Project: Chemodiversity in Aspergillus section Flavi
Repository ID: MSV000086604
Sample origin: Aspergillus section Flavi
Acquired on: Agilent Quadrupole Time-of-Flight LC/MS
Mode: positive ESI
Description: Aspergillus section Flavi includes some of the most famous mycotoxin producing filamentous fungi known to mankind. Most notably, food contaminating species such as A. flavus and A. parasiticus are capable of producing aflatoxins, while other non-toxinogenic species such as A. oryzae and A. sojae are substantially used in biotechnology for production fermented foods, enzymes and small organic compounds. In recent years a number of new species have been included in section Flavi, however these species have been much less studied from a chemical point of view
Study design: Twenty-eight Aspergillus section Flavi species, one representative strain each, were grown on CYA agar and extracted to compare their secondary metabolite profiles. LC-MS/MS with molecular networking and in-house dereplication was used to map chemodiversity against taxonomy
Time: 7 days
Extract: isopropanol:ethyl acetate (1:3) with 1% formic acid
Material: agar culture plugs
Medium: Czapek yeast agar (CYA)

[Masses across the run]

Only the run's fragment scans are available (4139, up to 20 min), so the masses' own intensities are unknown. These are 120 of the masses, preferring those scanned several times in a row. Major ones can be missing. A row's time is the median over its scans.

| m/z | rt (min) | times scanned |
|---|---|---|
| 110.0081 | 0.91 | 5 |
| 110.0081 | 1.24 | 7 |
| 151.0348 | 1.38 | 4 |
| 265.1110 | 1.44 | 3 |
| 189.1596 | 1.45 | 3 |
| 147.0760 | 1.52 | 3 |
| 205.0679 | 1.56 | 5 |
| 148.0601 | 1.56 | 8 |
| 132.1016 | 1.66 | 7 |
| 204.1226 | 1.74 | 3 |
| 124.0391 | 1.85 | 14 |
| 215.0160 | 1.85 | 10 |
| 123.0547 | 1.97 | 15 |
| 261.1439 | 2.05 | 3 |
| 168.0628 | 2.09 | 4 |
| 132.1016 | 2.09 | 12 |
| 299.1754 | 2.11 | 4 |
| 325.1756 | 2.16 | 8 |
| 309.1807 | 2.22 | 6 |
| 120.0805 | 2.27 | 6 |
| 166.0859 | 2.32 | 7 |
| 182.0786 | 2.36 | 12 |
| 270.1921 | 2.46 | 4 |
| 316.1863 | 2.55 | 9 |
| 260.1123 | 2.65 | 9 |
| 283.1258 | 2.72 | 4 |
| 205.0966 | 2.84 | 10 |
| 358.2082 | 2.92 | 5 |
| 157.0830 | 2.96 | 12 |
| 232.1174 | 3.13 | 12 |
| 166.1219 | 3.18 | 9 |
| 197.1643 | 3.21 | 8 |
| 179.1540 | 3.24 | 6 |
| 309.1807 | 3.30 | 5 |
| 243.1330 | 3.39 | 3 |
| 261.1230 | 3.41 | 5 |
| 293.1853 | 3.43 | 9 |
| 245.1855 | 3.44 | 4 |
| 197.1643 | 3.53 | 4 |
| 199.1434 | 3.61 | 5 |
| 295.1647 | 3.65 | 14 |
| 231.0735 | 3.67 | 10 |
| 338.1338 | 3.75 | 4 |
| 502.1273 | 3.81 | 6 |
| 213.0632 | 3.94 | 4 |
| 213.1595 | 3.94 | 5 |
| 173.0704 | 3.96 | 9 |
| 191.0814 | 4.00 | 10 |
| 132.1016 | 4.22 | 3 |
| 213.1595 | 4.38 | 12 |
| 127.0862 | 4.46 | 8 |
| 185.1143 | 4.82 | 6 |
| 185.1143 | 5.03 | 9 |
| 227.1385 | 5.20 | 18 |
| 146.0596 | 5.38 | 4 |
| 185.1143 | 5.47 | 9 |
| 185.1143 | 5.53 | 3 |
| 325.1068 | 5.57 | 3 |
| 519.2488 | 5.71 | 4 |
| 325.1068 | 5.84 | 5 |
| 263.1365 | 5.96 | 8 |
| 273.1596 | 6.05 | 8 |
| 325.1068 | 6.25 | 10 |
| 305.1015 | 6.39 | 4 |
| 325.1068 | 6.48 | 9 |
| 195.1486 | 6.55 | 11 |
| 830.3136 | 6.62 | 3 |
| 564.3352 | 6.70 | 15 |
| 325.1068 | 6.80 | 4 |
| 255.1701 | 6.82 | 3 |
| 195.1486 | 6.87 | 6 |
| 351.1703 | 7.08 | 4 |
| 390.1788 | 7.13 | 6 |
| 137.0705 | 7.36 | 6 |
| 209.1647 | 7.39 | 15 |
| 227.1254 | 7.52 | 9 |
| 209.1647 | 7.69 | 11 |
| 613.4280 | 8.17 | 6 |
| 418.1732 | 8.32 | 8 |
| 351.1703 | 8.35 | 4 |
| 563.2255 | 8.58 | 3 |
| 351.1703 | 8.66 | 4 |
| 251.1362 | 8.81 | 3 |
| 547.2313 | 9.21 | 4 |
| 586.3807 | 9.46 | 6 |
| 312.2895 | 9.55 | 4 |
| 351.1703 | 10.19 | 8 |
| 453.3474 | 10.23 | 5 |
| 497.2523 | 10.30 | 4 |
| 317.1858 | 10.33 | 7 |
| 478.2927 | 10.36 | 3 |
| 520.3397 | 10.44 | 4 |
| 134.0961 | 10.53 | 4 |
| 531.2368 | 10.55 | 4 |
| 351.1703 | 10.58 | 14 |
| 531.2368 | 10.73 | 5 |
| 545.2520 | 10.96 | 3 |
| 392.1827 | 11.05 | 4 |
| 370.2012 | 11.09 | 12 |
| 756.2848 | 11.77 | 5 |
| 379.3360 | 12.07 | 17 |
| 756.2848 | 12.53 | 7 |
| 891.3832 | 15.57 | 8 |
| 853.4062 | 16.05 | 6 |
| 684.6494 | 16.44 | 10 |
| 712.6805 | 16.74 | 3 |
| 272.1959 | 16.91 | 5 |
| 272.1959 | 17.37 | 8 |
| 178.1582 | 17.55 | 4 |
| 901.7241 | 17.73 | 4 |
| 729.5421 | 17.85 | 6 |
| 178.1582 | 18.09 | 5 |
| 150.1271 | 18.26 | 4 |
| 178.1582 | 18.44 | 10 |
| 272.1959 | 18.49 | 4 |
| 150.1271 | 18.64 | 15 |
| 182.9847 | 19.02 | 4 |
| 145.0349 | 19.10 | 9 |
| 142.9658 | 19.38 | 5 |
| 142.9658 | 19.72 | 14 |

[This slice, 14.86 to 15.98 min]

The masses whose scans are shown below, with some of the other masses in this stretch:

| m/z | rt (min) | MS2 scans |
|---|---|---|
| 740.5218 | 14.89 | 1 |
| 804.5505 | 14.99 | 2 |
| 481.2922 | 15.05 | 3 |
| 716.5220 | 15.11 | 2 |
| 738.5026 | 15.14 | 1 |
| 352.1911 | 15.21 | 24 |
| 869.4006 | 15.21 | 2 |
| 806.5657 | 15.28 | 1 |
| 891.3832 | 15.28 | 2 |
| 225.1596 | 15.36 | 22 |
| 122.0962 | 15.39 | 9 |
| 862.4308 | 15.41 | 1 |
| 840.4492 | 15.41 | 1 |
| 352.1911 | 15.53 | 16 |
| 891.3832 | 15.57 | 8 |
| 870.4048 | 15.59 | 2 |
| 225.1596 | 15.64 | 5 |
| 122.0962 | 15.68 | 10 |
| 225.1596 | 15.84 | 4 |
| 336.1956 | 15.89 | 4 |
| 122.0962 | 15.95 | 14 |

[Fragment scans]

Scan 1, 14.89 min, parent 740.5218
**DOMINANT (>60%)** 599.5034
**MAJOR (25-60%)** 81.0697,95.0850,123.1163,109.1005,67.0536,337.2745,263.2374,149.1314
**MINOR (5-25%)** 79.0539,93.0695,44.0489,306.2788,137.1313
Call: phosphatidylethanolamine; PE 36:4; C41H74NO8P; [M+H]+. Sum composition; the individual chains are not resolved.
Peaks: m/z 44.0489 C2H6N+ | m/z 67.0536 C5H7+ | m/z 79.0539 C6H7+ | m/z 81.0697 C6H9+ | m/z 93.0695 C7H9+ | m/z 95.0850 C7H11+ | m/z 109.1005 C8H13+ | m/z 123.1163 C9H15+ | m/z 137.1313 C10H17+ | m/z 149.1314 C11H17+ | m/z 263.2374 C18H31O+ | m/z 306.2788 C20H36NO+ | m/z 599.5034 C39H67O4+

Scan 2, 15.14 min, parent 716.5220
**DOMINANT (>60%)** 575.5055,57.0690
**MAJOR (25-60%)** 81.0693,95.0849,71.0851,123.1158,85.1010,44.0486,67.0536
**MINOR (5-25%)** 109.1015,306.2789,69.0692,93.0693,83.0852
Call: Lipid: PE 34:2 (C39H74NO8P, [M+H]+).
Peaks: m/z 44.0486 C2H6N+ | m/z 57.0690 C4H9+ | m/z 67.0536 C5H7+ | m/z 69.0692 C5H9+ | m/z 71.0851 C5H11+ | m/z 81.0693 C6H9+ | m/z 83.0852 C6H11+ | m/z 85.1010 C6H13+ | m/z 93.0693 C7H9+ | m/z 95.0849 C7H11+ | m/z 109.1015 C8H13+ | m/z 123.1158 C9H15+ | m/z 306.2789 C20H36NO+

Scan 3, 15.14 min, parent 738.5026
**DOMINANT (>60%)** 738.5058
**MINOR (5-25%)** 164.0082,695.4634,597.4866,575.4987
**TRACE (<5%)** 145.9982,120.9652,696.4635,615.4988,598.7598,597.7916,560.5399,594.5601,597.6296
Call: Appears at about the same time as scan 2, and the two masses fit one molecule, C39H74NO8P, as [M+H]+ there and [M+Na]+ here. That would make the ion C39H74NNaO8P+.
Peaks: m/z 145.9982 C2H6NNaO3P+ | m/z 164.0082 C2H8NNaO4P+ | m/z 575.4987 C35H68NaO4+ | m/z 695.4634 C37H69NaO8P+ loss of C2H5N | m/z 738.5058 C39H74NNaO8P+ (precursor)

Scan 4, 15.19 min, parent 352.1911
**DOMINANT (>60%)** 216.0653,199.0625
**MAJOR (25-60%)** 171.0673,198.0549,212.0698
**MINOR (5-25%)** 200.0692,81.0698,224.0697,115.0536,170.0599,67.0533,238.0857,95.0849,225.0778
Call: Best ion formula, uncertain: C22H26NO3+. (p = 0.81).
Peaks: m/z 67.0533 C5H7+ | m/z 81.0698 C6H9+ | m/z 95.0849 C7H11+ | m/z 115.0536 C9H7+ | m/z 170.0599 C11H8NO+ | m/z 171.0673 C11H9NO+• | m/z 198.0549 C12H8NO2+ | m/z 199.0625 C12H9NO2+• | m/z 200.0692 C12H10NO2+ | m/z 212.0698 C13H10NO2+ | m/z 216.0653 C12H10NO3+ | m/z 224.0697 C14H10NO2+ | m/z 225.0778 C14H11NO2+• | m/z 238.0857 C15H12NO2+

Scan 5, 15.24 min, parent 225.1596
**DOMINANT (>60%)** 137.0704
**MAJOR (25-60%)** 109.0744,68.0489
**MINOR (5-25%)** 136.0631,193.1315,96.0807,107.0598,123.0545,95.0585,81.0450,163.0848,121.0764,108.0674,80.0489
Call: Likely formula C12H20N2O2 ([M+H]+, ion C12H21N2O2+). (p = 0.82).
Structure candidates for C12H20N2O2 [M+H]+, most likely first: Aspergillic acid, CCC(C)c1cnc(CC(C)C)c(=O)n1O, p=0.50 | 3,6-di(butan-2-yl)-1-hydroxypyrazin-2-one, CCC(C)c1ncc(C(C)CC)n(O)c1=O, p=0.09 | not listed, p=0.41
Peaks: m/z 68.0489 C4H6N+ | m/z 80.0489 C5H6N+ | m/z 81.0450 C4H5N2+ | m/z 96.0807 C6H10N+ | m/z 107.0598 C6H7N2+ | m/z 108.0674 C6H8N2+• | m/z 121.0764 C7H9N2+ | m/z 123.0545 C6H7N2O+ | m/z 136.0631 C7H8N2O+• | m/z 137.0704 C7H9N2O+ loss of C5H12O

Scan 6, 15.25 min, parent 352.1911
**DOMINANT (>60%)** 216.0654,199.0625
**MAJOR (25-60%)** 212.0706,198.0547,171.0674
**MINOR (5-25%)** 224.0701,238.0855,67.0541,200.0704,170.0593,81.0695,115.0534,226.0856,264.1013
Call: Best ion formula, uncertain: C22H26NO3+. (p = 0.81).
Peaks: m/z 67.0541 C5H7+ | m/z 81.0695 C6H9+ | m/z 115.0534 C9H7+ | m/z 170.0593 C11H8NO+ | m/z 171.0674 C11H9NO+• | m/z 198.0547 C12H8NO2+ | m/z 199.0625 C12H9NO2+• | m/z 200.0704 C12H10NO2+ | m/z 212.0706 C13H10NO2+ | m/z 216.0654 C12H10NO3+ | m/z 224.0701 C14H10NO2+ | m/z 226.0856 C14H12NO2+ | m/z 238.0855 C15H12NO2+ | m/z 264.1013 C17H14NO2+ loss of C5H12O

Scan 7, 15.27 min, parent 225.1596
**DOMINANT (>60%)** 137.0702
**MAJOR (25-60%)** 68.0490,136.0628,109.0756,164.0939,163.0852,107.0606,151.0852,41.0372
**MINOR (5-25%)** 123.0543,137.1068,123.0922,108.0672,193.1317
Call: Likely formula C12H20N2O2 ([M+H]+, ion C12H21N2O2+). (p = 0.83).
Structure candidates for C12H20N2O2 [M+H]+, most likely first: Aspergillic acid, CCC(C)c1cnc(CC(C)C)c(=O)n1O, p=0.50 | 3,6-di(butan-2-yl)-1-hydroxypyrazin-2-one, CCC(C)c1ncc(C(C)CC)n(O)c1=O, p=0.09 | not listed, p=0.41
Peaks: m/z 68.0490 C4H6N+ | m/z 107.0606 C6H7N2+ | m/z 108.0672 C6H8N2+• | m/z 109.0756 C6H9N2+ | m/z 123.0543 C6H7N2O+ | m/z 123.0922 C7H11N2+ | m/z 136.0628 C7H8N2O+• | m/z 137.0702 C7H9N2O+ loss of C5H12O | m/z 137.1068 C8H13N2+ loss of C4H8O2 | m/z 164.0939 C9H12N2O+•

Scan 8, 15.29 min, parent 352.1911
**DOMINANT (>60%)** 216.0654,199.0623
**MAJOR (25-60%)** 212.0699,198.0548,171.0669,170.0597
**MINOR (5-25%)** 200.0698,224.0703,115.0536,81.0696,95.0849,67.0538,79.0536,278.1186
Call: Best ion formula, uncertain: C22H26NO3+. (p = 0.81).
Peaks: m/z 67.0538 C5H7+ | m/z 79.0536 C6H7+ | m/z 81.0696 C6H9+ | m/z 95.0849 C7H11+ | m/z 115.0536 C9H7+ | m/z 170.0597 C11H8NO+ | m/z 171.0669 C11H9NO+• | m/z 198.0548 C12H8NO2+ | m/z 199.0623 C12H9NO2+• | m/z 200.0698 C12H10NO2+ | m/z 212.0699 C13H10NO2+ | m/z 216.0654 C12H10NO3+ | m/z 224.0703 C14H10NO2+

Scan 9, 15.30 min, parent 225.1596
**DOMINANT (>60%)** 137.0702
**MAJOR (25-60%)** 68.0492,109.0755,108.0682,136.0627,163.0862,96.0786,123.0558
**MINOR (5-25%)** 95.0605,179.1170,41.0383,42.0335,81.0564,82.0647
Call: Likely formula C12H20N2O2 ([M+H]+, ion C12H21N2O2+). (p = 0.82).
Structure candidates for C12H20N2O2 [M+H]+, most likely first: Aspergillic acid, CCC(C)c1cnc(CC(C)C)c(=O)n1O, p=0.50 | 3,6-di(butan-2-yl)-1-hydroxypyrazin-2-one, CCC(C)c1ncc(C(C)CC)n(O)c1=O, p=0.09 | not listed, p=0.41
Peaks: m/z 41.0383 C3H5+ | m/z 42.0335 C2H4N+ | m/z 68.0492 C4H6N+ | m/z 82.0647 C5H8N+ | m/z 95.0605 C5H7N2+ | m/z 108.0682 C6H8N2+• | m/z 109.0755 C6H9N2+ | m/z 123.0558 C6H7N2O+ | m/z 136.0627 C7H8N2O+• | m/z 137.0702 C7H9N2O+ loss of C5H12O | m/z 163.0862 C9H11N2O+ | m/z 179.1170 C10H15N2O+ loss of C2H6O

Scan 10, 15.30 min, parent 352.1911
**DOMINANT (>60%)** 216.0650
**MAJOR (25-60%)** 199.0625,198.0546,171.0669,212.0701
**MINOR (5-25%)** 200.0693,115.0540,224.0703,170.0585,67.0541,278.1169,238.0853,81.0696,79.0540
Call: Best ion formula, uncertain: C22H26NO3+. (p = 0.81).
Peaks: m/z 67.0541 C5H7+ | m/z 79.0540 C6H7+ | m/z 81.0696 C6H9+ | m/z 115.0540 C9H7+ | m/z 171.0669 C11H9NO+• | m/z 198.0546 C12H8NO2+ | m/z 199.0625 C12H9NO2+• | m/z 200.0693 C12H10NO2+ | m/z 212.0701 C13H10NO2+ | m/z 216.0650 C12H10NO3+ | m/z 224.0703 C14H10NO2+ | m/z 238.0853 C15H12NO2+ | m/z 278.1169 C18H16NO2+ loss of C4H10O

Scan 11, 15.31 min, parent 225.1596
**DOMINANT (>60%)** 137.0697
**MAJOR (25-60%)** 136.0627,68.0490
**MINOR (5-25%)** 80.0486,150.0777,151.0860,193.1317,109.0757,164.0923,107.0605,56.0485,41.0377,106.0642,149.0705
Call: Likely formula C12H20N2O2 ([M+H]+, ion C12H21N2O2+). (p = 0.81).
Structure candidates for C12H20N2O2 [M+H]+, most likely first: Aspergillic acid, CCC(C)c1cnc(CC(C)C)c(=O)n1O, p=0.50 | 3,6-di(butan-2-yl)-1-hydroxypyrazin-2-one, CCC(C)c1ncc(C(C)CC)n(O)c1=O, p=0.09 | not listed, p=0.41
Peaks: m/z 41.0377 C3H5+ | m/z 56.0485 C3H6N+ | m/z 68.0490 C4H6N+ | m/z 80.0486 C5H6N+ | m/z 106.0642 C7H8N+ | m/z 107.0605 C6H7N2+ | m/z 109.0757 C6H9N2+ | m/z 136.0627 C7H8N2O+• | m/z 137.0697 C7H9N2O+ loss of C5H12O | m/z 150.0777 C8H10N2O+• | m/z 151.0860 C8H11N2O+ loss of C4H10O

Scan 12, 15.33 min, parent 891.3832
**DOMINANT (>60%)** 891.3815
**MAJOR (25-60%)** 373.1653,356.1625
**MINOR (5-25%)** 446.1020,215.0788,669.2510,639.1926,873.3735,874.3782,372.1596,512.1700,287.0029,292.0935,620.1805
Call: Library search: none. No confident formula. Losses from the precursor: H2O to 873.3735.

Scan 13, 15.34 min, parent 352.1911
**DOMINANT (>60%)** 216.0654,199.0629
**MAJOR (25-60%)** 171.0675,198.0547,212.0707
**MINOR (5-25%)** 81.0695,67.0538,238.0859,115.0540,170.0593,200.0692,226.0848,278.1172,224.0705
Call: Best ion formula, uncertain: C22H26NO3+. (p = 0.81).
Peaks: m/z 67.0538 C5H7+ | m/z 81.0695 C6H9+ | m/z 115.0540 C9H7+ | m/z 170.0593 C11H8NO+ | m/z 171.0675 C11H9NO+• | m/z 198.0547 C12H8NO2+ | m/z 199.0629 C12H9NO2+• | m/z 212.0707 C13H10NO2+ | m/z 216.0654 C12H10NO3+ | m/z 224.0705 C14H10NO2+ | m/z 226.0848 C14H12NO2+ | m/z 238.0859 C15H12NO2+ | m/z 278.1172 C18H16NO2+ loss of C4H10O

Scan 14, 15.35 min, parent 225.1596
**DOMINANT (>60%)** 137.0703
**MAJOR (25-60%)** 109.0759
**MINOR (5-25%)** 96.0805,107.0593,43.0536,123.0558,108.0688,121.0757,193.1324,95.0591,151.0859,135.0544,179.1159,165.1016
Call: Likely formula C12H20N2O2 ([M+H]+, ion C12H21N2O2+). (p = 0.82).
Structure candidates for C12H20N2O2 [M+H]+, most likely first: Aspergillic acid, CCC(C)c1cnc(CC(C)C)c(=O)n1O, p=0.50 | 3,6-di(butan-2-yl)-1-hydroxypyrazin-2-one, CCC(C)c1ncc(C(C)CC)n(O)c1=O, p=0.09 | not listed, p=0.41
Peaks: m/z 43.0536 C3H7+ | m/z 96.0805 C6H10N+ | m/z 107.0593 C6H7N2+ | m/z 108.0688 C6H8N2+• | m/z 109.0759 C6H9N2+ | m/z 121.0757 C7H9N2+ | m/z 123.0558 C6H7N2O+ | m/z 137.0703 C7H9N2O+ loss of C5H12O | m/z 151.0859 C8H11N2O+ loss of C4H10O | m/z 165.1016 C9H13N2O+ loss of C3H8O | m/z 193.1324 C11H17N2O+ loss of CH4O

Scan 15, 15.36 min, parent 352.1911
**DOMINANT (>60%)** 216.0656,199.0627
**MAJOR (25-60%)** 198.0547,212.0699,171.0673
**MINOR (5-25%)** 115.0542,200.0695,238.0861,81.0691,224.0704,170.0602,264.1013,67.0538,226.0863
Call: Best ion formula, uncertain: C22H26NO3+. (p = 0.81).
Peaks: m/z 67.0538 C5H7+ | m/z 81.0691 C6H9+ | m/z 115.0542 C9H7+ | m/z 170.0602 C11H8NO+ | m/z 171.0673 C11H9NO+• | m/z 198.0547 C12H8NO2+ | m/z 199.0627 C12H9NO2+• | m/z 200.0695 C12H10NO2+ | m/z 212.0699 C13H10NO2+ | m/z 216.0656 C12H10NO3+ | m/z 224.0704 C14H10NO2+ | m/z 226.0863 C14H12NO2+ | m/z 238.0861 C15H12NO2+ | m/z 264.1013 C17H14NO2+ loss of C5H12O

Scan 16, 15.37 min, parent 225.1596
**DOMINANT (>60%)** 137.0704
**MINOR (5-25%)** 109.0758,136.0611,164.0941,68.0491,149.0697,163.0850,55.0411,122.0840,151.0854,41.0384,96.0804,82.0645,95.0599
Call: Likely formula C12H20N2O2 ([M+H]+, ion C12H21N2O2+). (p = 0.82).
Structure candidates for C12H20N2O2 [M+H]+, most likely first: Aspergillic acid, CCC(C)c1cnc(CC(C)C)c(=O)n1O, p=0.50 | 3,6-di(butan-2-yl)-1-hydroxypyrazin-2-one, CCC(C)c1ncc(C(C)CC)n(O)c1=O, p=0.09 | not listed, p=0.41
Peaks: m/z 41.0384 C3H5+ | m/z 68.0491 C4H6N+ | m/z 82.0645 C5H8N+ | m/z 95.0599 C5H7N2+ | m/z 96.0804 C6H10N+ | m/z 109.0758 C6H9N2+ | m/z 122.0840 C7H10N2+• | m/z 137.0704 C7H9N2O+ loss of C5H12O | m/z 151.0854 C8H11N2O+ loss of C4H10O | m/z 164.0941 C9H12N2O+•

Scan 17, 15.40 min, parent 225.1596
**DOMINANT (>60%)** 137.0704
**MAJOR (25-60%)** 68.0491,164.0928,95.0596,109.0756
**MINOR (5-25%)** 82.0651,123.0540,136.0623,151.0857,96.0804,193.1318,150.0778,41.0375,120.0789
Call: Likely formula C12H20N2O2 ([M+H]+, ion C12H21N2O2+). (p = 0.82).
Structure candidates for C12H20N2O2 [M+H]+, most likely first: Aspergillic acid, CCC(C)c1cnc(CC(C)C)c(=O)n1O, p=0.50 | 3,6-di(butan-2-yl)-1-hydroxypyrazin-2-one, CCC(C)c1ncc(C(C)CC)n(O)c1=O, p=0.09 | not listed, p=0.41
Peaks: m/z 41.0375 C3H5+ | m/z 68.0491 C4H6N+ | m/z 82.0651 C5H8N+ | m/z 95.0596 C5H7N2+ | m/z 96.0804 C6H10N+ | m/z 109.0756 C6H9N2+ | m/z 123.0540 C6H7N2O+ | m/z 136.0623 C7H8N2O+• | m/z 137.0704 C7H9N2O+ loss of C5H12O | m/z 150.0778 C8H10N2O+• | m/z 151.0857 C8H11N2O+ loss of C4H10O

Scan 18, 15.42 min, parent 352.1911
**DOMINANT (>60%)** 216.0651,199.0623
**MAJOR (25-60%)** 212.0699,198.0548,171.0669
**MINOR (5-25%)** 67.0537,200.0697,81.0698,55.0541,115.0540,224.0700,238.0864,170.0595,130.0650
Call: Best ion formula, uncertain: C22H26NO3+. (p = 0.81).
Peaks: m/z 55.0541 C4H7+ | m/z 67.0537 C5H7+ | m/z 81.0698 C6H9+ | m/z 115.0540 C9H7+ | m/z 130.0650 C9H8N+ | m/z 170.0595 C11H8NO+ | m/z 171.0669 C11H9NO+• | m/z 198.0548 C12H8NO2+ | m/z 199.0623 C12H9NO2+• | m/z 200.0697 C12H10NO2+ | m/z 212.0699 C13H10NO2+ | m/z 216.0651 C12H10NO3+ | m/z 224.0700 C14H10NO2+ | m/z 238.0864 C15H12NO2+

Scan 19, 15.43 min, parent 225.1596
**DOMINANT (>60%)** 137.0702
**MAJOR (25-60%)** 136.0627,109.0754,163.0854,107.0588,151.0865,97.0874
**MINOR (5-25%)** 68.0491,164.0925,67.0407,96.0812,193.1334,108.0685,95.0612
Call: Likely formula C12H20N2O2 ([M+H]+, ion C12H21N2O2+). (p = 0.82).
Structure candidates for C12H20N2O2 [M+H]+, most likely first: Aspergillic acid, CCC(C)c1cnc(CC(C)C)c(=O)n1O, p=0.50 | 3,6-di(butan-2-yl)-1-hydroxypyrazin-2-one, CCC(C)c1ncc(C(C)CC)n(O)c1=O, p=0.09 | not listed, p=0.41
Peaks: m/z 68.0491 C4H6N+ | m/z 96.0812 C6H10N+ | m/z 108.0685 C6H8N2+• | m/z 109.0754 C6H9N2+ | m/z 136.0627 C7H8N2O+• | m/z 137.0702 C7H9N2O+ loss of C5H12O | m/z 151.0865 C8H11N2O+ loss of C4H10O | m/z 163.0854 C9H11N2O+ | m/z 193.1334 C11H17N2O+ loss of CH4O

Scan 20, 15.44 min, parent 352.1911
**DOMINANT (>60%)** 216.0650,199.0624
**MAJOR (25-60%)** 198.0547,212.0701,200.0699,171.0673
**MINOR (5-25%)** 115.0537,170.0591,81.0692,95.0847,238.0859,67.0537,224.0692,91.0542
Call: Best ion formula, uncertain: C22H26NO3+. (p = 0.81).
Peaks: m/z 67.0537 C5H7+ | m/z 81.0692 C6H9+ | m/z 91.0542 C7H7+ | m/z 95.0847 C7H11+ | m/z 115.0537 C9H7+ | m/z 170.0591 C11H8NO+ | m/z 171.0673 C11H9NO+• | m/z 198.0547 C12H8NO2+ | m/z 199.0624 C12H9NO2+• | m/z 200.0699 C12H10NO2+ | m/z 212.0701 C13H10NO2+ | m/z 216.0650 C12H10NO3+ | m/z 224.0692 C14H10NO2+ | m/z 238.0859 C15H12NO2+

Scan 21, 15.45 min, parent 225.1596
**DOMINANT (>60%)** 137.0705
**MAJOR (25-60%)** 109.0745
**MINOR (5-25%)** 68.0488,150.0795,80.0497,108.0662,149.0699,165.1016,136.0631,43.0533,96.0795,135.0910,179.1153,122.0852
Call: Likely formula C12H20N2O2 ([M+H]+, ion C12H21N2O2+). (p = 0.82).
Structure candidates for C12H20N2O2 [M+H]+, most likely first: Aspergillic acid, CCC(C)c1cnc(CC(C)C)c(=O)n1O, p=0.50 | 3,6-di(butan-2-yl)-1-hydroxypyrazin-2-one, CCC(C)c1ncc(C(C)CC)n(O)c1=O, p=0.09 | not listed, p=0.41
Peaks: m/z 43.0533 C3H7+ | m/z 68.0488 C4H6N+ | m/z 80.0497 C5H6N+ | m/z 135.0910 C8H11N2+ loss of C4H10O2 | m/z 136.0631 C7H8N2O+• | m/z 137.0705 C7H9N2O+ loss of C5H12O | m/z 165.1016 C9H13N2O+ loss of C3H8O

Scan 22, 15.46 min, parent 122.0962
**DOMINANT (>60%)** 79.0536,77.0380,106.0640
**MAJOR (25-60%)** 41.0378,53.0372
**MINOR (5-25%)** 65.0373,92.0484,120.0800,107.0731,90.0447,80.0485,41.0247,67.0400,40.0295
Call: Likely formula C8H11N ([M+H]+, ion C8H12N+). (p = 0.92). Likely class: Pyridines and derivatives. A better scan would help confirm this.
Structure candidates for C8H11N [M+H]+, most likely first: 2,4,6-Trimethylpyridine, Cc1cc(C)nc(C)c1, p=0.43 | 2,3,6-trimethylpyridine, Cc1ccc(C)c(C)n1, p=0.06 | not listed, p=0.51
Peaks: m/z 41.0378 C3H5+ loss of C5H7N | m/z 77.0380 C6H5+ loss of C2H7N | m/z 79.0536 C6H7+ loss of C2H5N | m/z 80.0485 C5H6N+ loss of C3H6 | m/z 92.0484 C6H6N+ loss of C2H6 | m/z 106.0640 C7H8N+ loss of CH4 | m/z 107.0731 C7H9N+•

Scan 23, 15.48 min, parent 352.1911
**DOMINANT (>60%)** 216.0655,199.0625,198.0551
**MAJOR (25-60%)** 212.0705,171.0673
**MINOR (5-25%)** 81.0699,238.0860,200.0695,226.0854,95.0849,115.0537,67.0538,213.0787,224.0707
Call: Best ion formula, uncertain: C22H26NO3+. (p = 0.81).
Peaks: m/z 67.0538 C5H7+ | m/z 81.0699 C6H9+ | m/z 95.0849 C7H11+ | m/z 115.0537 C9H7+ | m/z 171.0673 C11H9NO+• | m/z 198.0551 C12H8NO2+ | m/z 199.0625 C12H9NO2+• | m/z 200.0695 C12H10NO2+ | m/z 212.0705 C13H10NO2+ | m/z 213.0787 C13H11NO2+• | m/z 216.0655 C12H10NO3+ | m/z 224.0707 C14H10NO2+ | m/z 226.0854 C14H12NO2+ | m/z 238.0860 C15H12NO2+

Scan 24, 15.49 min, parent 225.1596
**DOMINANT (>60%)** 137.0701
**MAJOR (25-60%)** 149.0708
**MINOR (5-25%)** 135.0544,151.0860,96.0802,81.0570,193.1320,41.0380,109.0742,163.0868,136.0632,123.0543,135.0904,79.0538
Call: Likely formula C12H20N2O2 ([M+H]+, ion C12H21N2O2+). (p = 0.82).
Structure candidates for C12H20N2O2 [M+H]+, most likely first: Aspergillic acid, CCC(C)c1cnc(CC(C)C)c(=O)n1O, p=0.50 | 3,6-di(butan-2-yl)-1-hydroxypyrazin-2-one, CCC(C)c1ncc(C(C)CC)n(O)c1=O, p=0.09 | not listed, p=0.41
Peaks: m/z 41.0380 C3H5+ | m/z 79.0538 C6H7+ | m/z 96.0802 C6H10N+ | m/z 123.0543 C6H7N2O+ | m/z 135.0904 C8H11N2+ loss of C4H10O2 | m/z 136.0632 C7H8N2O+• | m/z 137.0701 C7H9N2O+ loss of C5H12O | m/z 151.0860 C8H11N2O+ loss of C4H10O | m/z 163.0868 C9H11N2O+

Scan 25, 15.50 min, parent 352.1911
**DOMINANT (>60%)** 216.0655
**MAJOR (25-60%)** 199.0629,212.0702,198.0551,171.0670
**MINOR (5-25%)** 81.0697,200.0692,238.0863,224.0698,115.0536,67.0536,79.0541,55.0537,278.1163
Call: Best ion formula, uncertain: C22H26NO3+. (p = 0.81).
Peaks: m/z 55.0537 C4H7+ | m/z 67.0536 C5H7+ | m/z 79.0541 C6H7+ | m/z 81.0697 C6H9+ | m/z 115.0536 C9H7+ | m/z 171.0670 C11H9NO+• | m/z 198.0551 C12H8NO2+ | m/z 199.0629 C12H9NO2+• | m/z 212.0702 C13H10NO2+ | m/z 216.0655 C12H10NO3+ | m/z 224.0698 C14H10NO2+ | m/z 238.0863 C15H12NO2+ | m/z 278.1163 C18H16NO2+ loss of C4H10O

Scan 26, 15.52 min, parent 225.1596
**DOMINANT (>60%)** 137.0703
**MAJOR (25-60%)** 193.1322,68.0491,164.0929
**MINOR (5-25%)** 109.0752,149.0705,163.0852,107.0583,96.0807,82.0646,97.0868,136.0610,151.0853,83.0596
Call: Likely formula C12H20N2O2 ([M+H]+, ion C12H21N2O2+). (p = 0.82).
Structure candidates for C12H20N2O2 [M+H]+, most likely first: Aspergillic acid, CCC(C)c1cnc(CC(C)C)c(=O)n1O, p=0.50 | 3,6-di(butan-2-yl)-1-hydroxypyrazin-2-one, CCC(C)c1ncc(C(C)CC)n(O)c1=O, p=0.09 | not listed, p=0.41
Peaks: m/z 68.0491 C4H6N+ | m/z 82.0646 C5H8N+ | m/z 83.0596 C4H7N2+ | m/z 96.0807 C6H10N+ | m/z 109.0752 C6H9N2+ | m/z 137.0703 C7H9N2O+ loss of C5H12O | m/z 151.0853 C8H11N2O+ loss of C4H10O | m/z 193.1322 C11H17N2O+ loss of CH4O

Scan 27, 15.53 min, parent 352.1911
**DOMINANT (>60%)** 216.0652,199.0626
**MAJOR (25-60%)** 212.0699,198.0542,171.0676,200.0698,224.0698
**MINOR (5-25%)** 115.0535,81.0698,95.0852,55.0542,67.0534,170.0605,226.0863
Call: Best ion formula, uncertain: C22H26NO3+. (p = 0.81).
Peaks: m/z 55.0542 C4H7+ | m/z 67.0534 C5H7+ | m/z 81.0698 C6H9+ | m/z 95.0852 C7H11+ | m/z 115.0535 C9H7+ | m/z 170.0605 C11H8NO+ | m/z 171.0676 C11H9NO+• | m/z 198.0542 C12H8NO2+ | m/z 199.0626 C12H9NO2+• | m/z 200.0698 C12H10NO2+ | m/z 212.0699 C13H10NO2+ | m/z 216.0652 C12H10NO3+ | m/z 224.0698 C14H10NO2+ | m/z 226.0863 C14H12NO2+

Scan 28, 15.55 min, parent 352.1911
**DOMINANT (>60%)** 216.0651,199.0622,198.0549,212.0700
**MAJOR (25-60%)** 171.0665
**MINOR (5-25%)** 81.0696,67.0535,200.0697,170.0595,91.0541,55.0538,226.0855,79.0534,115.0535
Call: Best ion formula, uncertain: C22H26NO3+. (p = 0.81).
Peaks: m/z 55.0538 C4H7+ | m/z 67.0535 C5H7+ | m/z 79.0534 C6H7+ | m/z 81.0696 C6H9+ | m/z 91.0541 C7H7+ | m/z 115.0535 C9H7+ | m/z 170.0595 C11H8NO+ | m/z 171.0665 C11H9NO+• | m/z 198.0549 C12H8NO2+ | m/z 199.0622 C12H9NO2+• | m/z 200.0697 C12H10NO2+ | m/z 212.0700 C13H10NO2+ | m/z 216.0651 C12H10NO3+ | m/z 226.0855 C14H12NO2+

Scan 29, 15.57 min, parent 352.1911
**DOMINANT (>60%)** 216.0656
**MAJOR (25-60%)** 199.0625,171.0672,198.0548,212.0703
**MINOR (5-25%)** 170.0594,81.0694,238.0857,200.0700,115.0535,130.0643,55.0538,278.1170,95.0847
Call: Best ion formula, uncertain: C22H26NO3+. (p = 0.81).
Peaks: m/z 55.0538 C4H7+ | m/z 81.0694 C6H9+ | m/z 95.0847 C7H11+ | m/z 115.0535 C9H7+ | m/z 130.0643 C9H8N+ | m/z 170.0594 C11H8NO+ | m/z 171.0672 C11H9NO+• | m/z 198.0548 C12H8NO2+ | m/z 199.0625 C12H9NO2+• | m/z 200.0700 C12H10NO2+ | m/z 212.0703 C13H10NO2+ | m/z 216.0656 C12H10NO3+ | m/z 238.0857 C15H12NO2+ | m/z 278.1170 C18H16NO2+ loss of C4H10O

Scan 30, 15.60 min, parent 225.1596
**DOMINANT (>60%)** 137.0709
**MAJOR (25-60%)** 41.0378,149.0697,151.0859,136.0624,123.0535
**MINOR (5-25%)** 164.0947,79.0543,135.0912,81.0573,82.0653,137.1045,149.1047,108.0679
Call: Likely formula C12H20N2O2 ([M+H]+, ion C12H21N2O2+). (p = 0.82).
Structure candidates for C12H20N2O2 [M+H]+, most likely first: Aspergillic acid, CCC(C)c1cnc(CC(C)C)c(=O)n1O, p=0.50 | 3,6-di(butan-2-yl)-1-hydroxypyrazin-2-one, CCC(C)c1ncc(C(C)CC)n(O)c1=O, p=0.09 | not listed, p=0.41
Peaks: m/z 41.0378 C3H5+ | m/z 79.0543 C6H7+ | m/z 82.0653 C5H8N+ | m/z 108.0679 C6H8N2+• | m/z 135.0912 C8H11N2+ loss of C4H10O2 | m/z 136.0624 C7H8N2O+• | m/z 137.0709 C7H9N2O+ loss of C5H12O | m/z 151.0859 C8H11N2O+ loss of C4H10O | m/z 164.0947 C9H12N2O+•

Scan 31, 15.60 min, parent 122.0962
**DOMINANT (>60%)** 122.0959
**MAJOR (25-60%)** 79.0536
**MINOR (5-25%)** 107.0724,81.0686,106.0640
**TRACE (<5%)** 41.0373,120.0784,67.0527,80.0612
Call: Ion formula C8H12N+; adduct and structure open. (p = 0.98). Likely class: Pyridines and derivatives. A better scan would help confirm this.
Peaks: m/z 79.0536 C6H7+ loss of C2H5N | m/z 106.0640 C7H8N+ loss of CH4 | m/z 107.0724 C7H9N+• | m/z 122.0959 C8H12N+ (precursor)

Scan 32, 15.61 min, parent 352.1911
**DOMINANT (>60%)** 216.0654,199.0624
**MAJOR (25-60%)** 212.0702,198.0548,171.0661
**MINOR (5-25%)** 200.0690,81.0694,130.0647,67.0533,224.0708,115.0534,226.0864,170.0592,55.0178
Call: Best ion formula, uncertain: C22H26NO3+. (p = 0.81).
Peaks: m/z 55.0178 C3H3O+ | m/z 67.0533 C5H7+ | m/z 81.0694 C6H9+ | m/z 115.0534 C9H7+ | m/z 130.0647 C9H8N+ | m/z 170.0592 C11H8NO+ | m/z 198.0548 C12H8NO2+ | m/z 199.0624 C12H9NO2+• | m/z 212.0702 C13H10NO2+ | m/z 216.0654 C12H10NO3+ | m/z 224.0708 C14H10NO2+ | m/z 226.0864 C14H12NO2+

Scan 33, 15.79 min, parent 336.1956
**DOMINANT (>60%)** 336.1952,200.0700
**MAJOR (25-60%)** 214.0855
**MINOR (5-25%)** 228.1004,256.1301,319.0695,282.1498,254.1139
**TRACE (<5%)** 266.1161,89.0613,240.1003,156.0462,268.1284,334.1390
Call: Tentatively CC=CC1Oc2c(-c3ccccc3)c[nH]c(=O)c2C2C(C)CCCC12 (C22H25NO2, [M+H]+). (p = 0.57).
Structure candidates for C22H25NO2 [M+H]+, most likely first: CC=CC1Oc2c(-c3ccccc3)c[nH]c(=O)c2C2C(C)CCCC12, p=0.57 | CC1CCCC2C=CC(C)C3(C(=O)NC=C(c4ccccc4)C3=O)C12, p=0.03 | not listed, p=0.40
Peaks: m/z 200.0700 C12H10NO2+ | m/z 214.0855 C13H12NO2+ | m/z 228.1004 C14H14NO2+ | m/z 240.1003 C15H14NO2+ loss of C7H12 | m/z 266.1161 C17H16NO2+ loss of C5H10 | m/z 336.1952 C22H26NO2+ (precursor)

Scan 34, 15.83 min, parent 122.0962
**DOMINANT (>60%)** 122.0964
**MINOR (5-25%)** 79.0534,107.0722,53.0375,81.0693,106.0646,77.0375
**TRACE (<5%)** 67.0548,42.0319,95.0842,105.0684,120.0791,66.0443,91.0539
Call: Ion formula C8H12N+; adduct and structure open. (p = 1.00). Likely class: Pyridines and derivatives.
Peaks: m/z 53.0375 C4H5+ loss of C4H7N | m/z 67.0548 C5H7+ loss of C3H5N | m/z 77.0375 C6H5+ loss of C2H7N | m/z 79.0534 C6H7+ loss of C2H5N | m/z 81.0693 C6H9+ loss of C2H3N | m/z 91.0539 C7H7+ loss of CH5N | m/z 106.0646 C7H8N+ loss of CH4 | m/z 107.0722 C7H9N+• | m/z 122.0964 C8H12N+ (precursor)

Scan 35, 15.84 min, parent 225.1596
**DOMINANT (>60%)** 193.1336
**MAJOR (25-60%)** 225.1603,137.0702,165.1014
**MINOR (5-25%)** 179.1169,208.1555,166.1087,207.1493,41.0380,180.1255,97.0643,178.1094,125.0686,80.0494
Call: Ion formula C12H21N2O2+; adduct and structure open. (p = 1.00). Likely class: Diazines.
Peaks: m/z 41.0380 C3H5+ | m/z 80.0494 C5H6N+ | m/z 97.0643 C6H9O+ | m/z 137.0702 C7H9N2O+ loss of C5H12O | m/z 165.1014 C9H13N2O+ loss of C3H8O | m/z 179.1169 C10H15N2O+ loss of C2H6O | m/z 193.1336 C11H17N2O+ loss of CH4O | m/z 207.1493 C12H19N2O+ loss of H2O | m/z 225.1603 C12H21N2O2+ (precursor)

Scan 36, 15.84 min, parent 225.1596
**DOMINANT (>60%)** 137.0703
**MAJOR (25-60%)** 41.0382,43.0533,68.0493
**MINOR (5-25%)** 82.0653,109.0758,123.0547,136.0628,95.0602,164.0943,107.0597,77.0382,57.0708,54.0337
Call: Likely formula C12H20N2O2 ([M+H]+, ion C12H21N2O2+). (p = 0.92). Likely class: Diazines.
Structure candidates for C12H20N2O2 [M+H]+, most likely first: Aspergillic acid, CCC(C)c1cnc(CC(C)C)c(=O)n1O, p=0.18 | 3,6-di(butan-2-yl)-1-hydroxypyrazin-2-one, CCC(C)c1ncc(C(C)CC)n(O)c1=O, p=0.05 | not listed, p=0.77
Peaks: m/z 41.0382 C3H5+ | m/z 43.0533 C3H7+ | m/z 54.0337 C3H4N+ | m/z 68.0493 C4H6N+ | m/z 77.0382 C6H5+ | m/z 82.0653 C5H8N+ | m/z 95.0602 C5H7N2+ | m/z 107.0597 C6H7N2+ | m/z 109.0758 C6H9N2+ | m/z 123.0547 C6H7N2O+ | m/z 136.0628 C7H8N2O+• | m/z 137.0703 C7H9N2O+ loss of C5H12O | m/z 164.0943 C9H12N2O+•

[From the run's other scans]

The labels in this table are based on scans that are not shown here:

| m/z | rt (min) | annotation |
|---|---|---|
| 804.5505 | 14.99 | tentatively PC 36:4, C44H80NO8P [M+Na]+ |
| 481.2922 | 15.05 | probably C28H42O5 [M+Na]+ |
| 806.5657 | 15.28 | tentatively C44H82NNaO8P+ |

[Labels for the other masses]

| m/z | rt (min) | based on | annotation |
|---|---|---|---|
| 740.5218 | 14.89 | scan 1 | PE 36:4, C41H74NO8P [M+H]+ |
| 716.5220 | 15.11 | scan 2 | PE 34:2, C39H74NO8P [M+H]+ |
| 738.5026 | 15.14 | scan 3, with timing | probably [M+Na]+ of the molecule that gives 716.5220 (PE 34:2) |
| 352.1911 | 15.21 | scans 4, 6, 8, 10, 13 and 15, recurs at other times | tentatively C22H26NO3+ (perhaps background, or a peak's tail) |
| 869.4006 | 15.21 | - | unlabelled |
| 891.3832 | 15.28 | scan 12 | unlabelled |
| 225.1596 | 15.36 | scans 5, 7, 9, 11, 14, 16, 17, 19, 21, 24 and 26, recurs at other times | probably C12H20N2O2 [M+H]+ (perhaps background, or a peak's tail) |
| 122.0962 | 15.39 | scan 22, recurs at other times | probably C8H11N [M+H]+ (perhaps background, or a peak's tail) |
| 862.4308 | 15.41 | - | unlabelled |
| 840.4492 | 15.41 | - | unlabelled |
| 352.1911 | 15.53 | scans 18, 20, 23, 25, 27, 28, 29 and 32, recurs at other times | tentatively C22H26NO3+ (perhaps background, or a peak's tail) |
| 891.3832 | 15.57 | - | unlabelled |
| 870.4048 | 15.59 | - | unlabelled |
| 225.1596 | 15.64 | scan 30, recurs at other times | probably C12H20N2O2 [M+H]+ (perhaps background, or a peak's tail) |
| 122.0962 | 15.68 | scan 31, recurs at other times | probably C8H12N+ (perhaps background, or a peak's tail) |
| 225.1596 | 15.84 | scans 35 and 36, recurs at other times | probably C12H20N2O2 [M+H]+ (perhaps background, or a peak's tail) |
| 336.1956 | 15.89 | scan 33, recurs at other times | tentatively CC=CC1Oc2c(-c3ccccc3)c[nH]c(=O)c2C2C(C)CCCC12, C22H25NO2 [M+H]+ (perhaps background, or a peak's tail) |
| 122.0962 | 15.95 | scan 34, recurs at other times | C8H12N+ (perhaps background, or a peak's tail) |

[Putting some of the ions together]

- At 15.11 min, 2 masses probably come from one molecule, PE 34:2 (C39H74NO8P): 716.5220 [M+H]+ and 738.5026 [M+Na]+.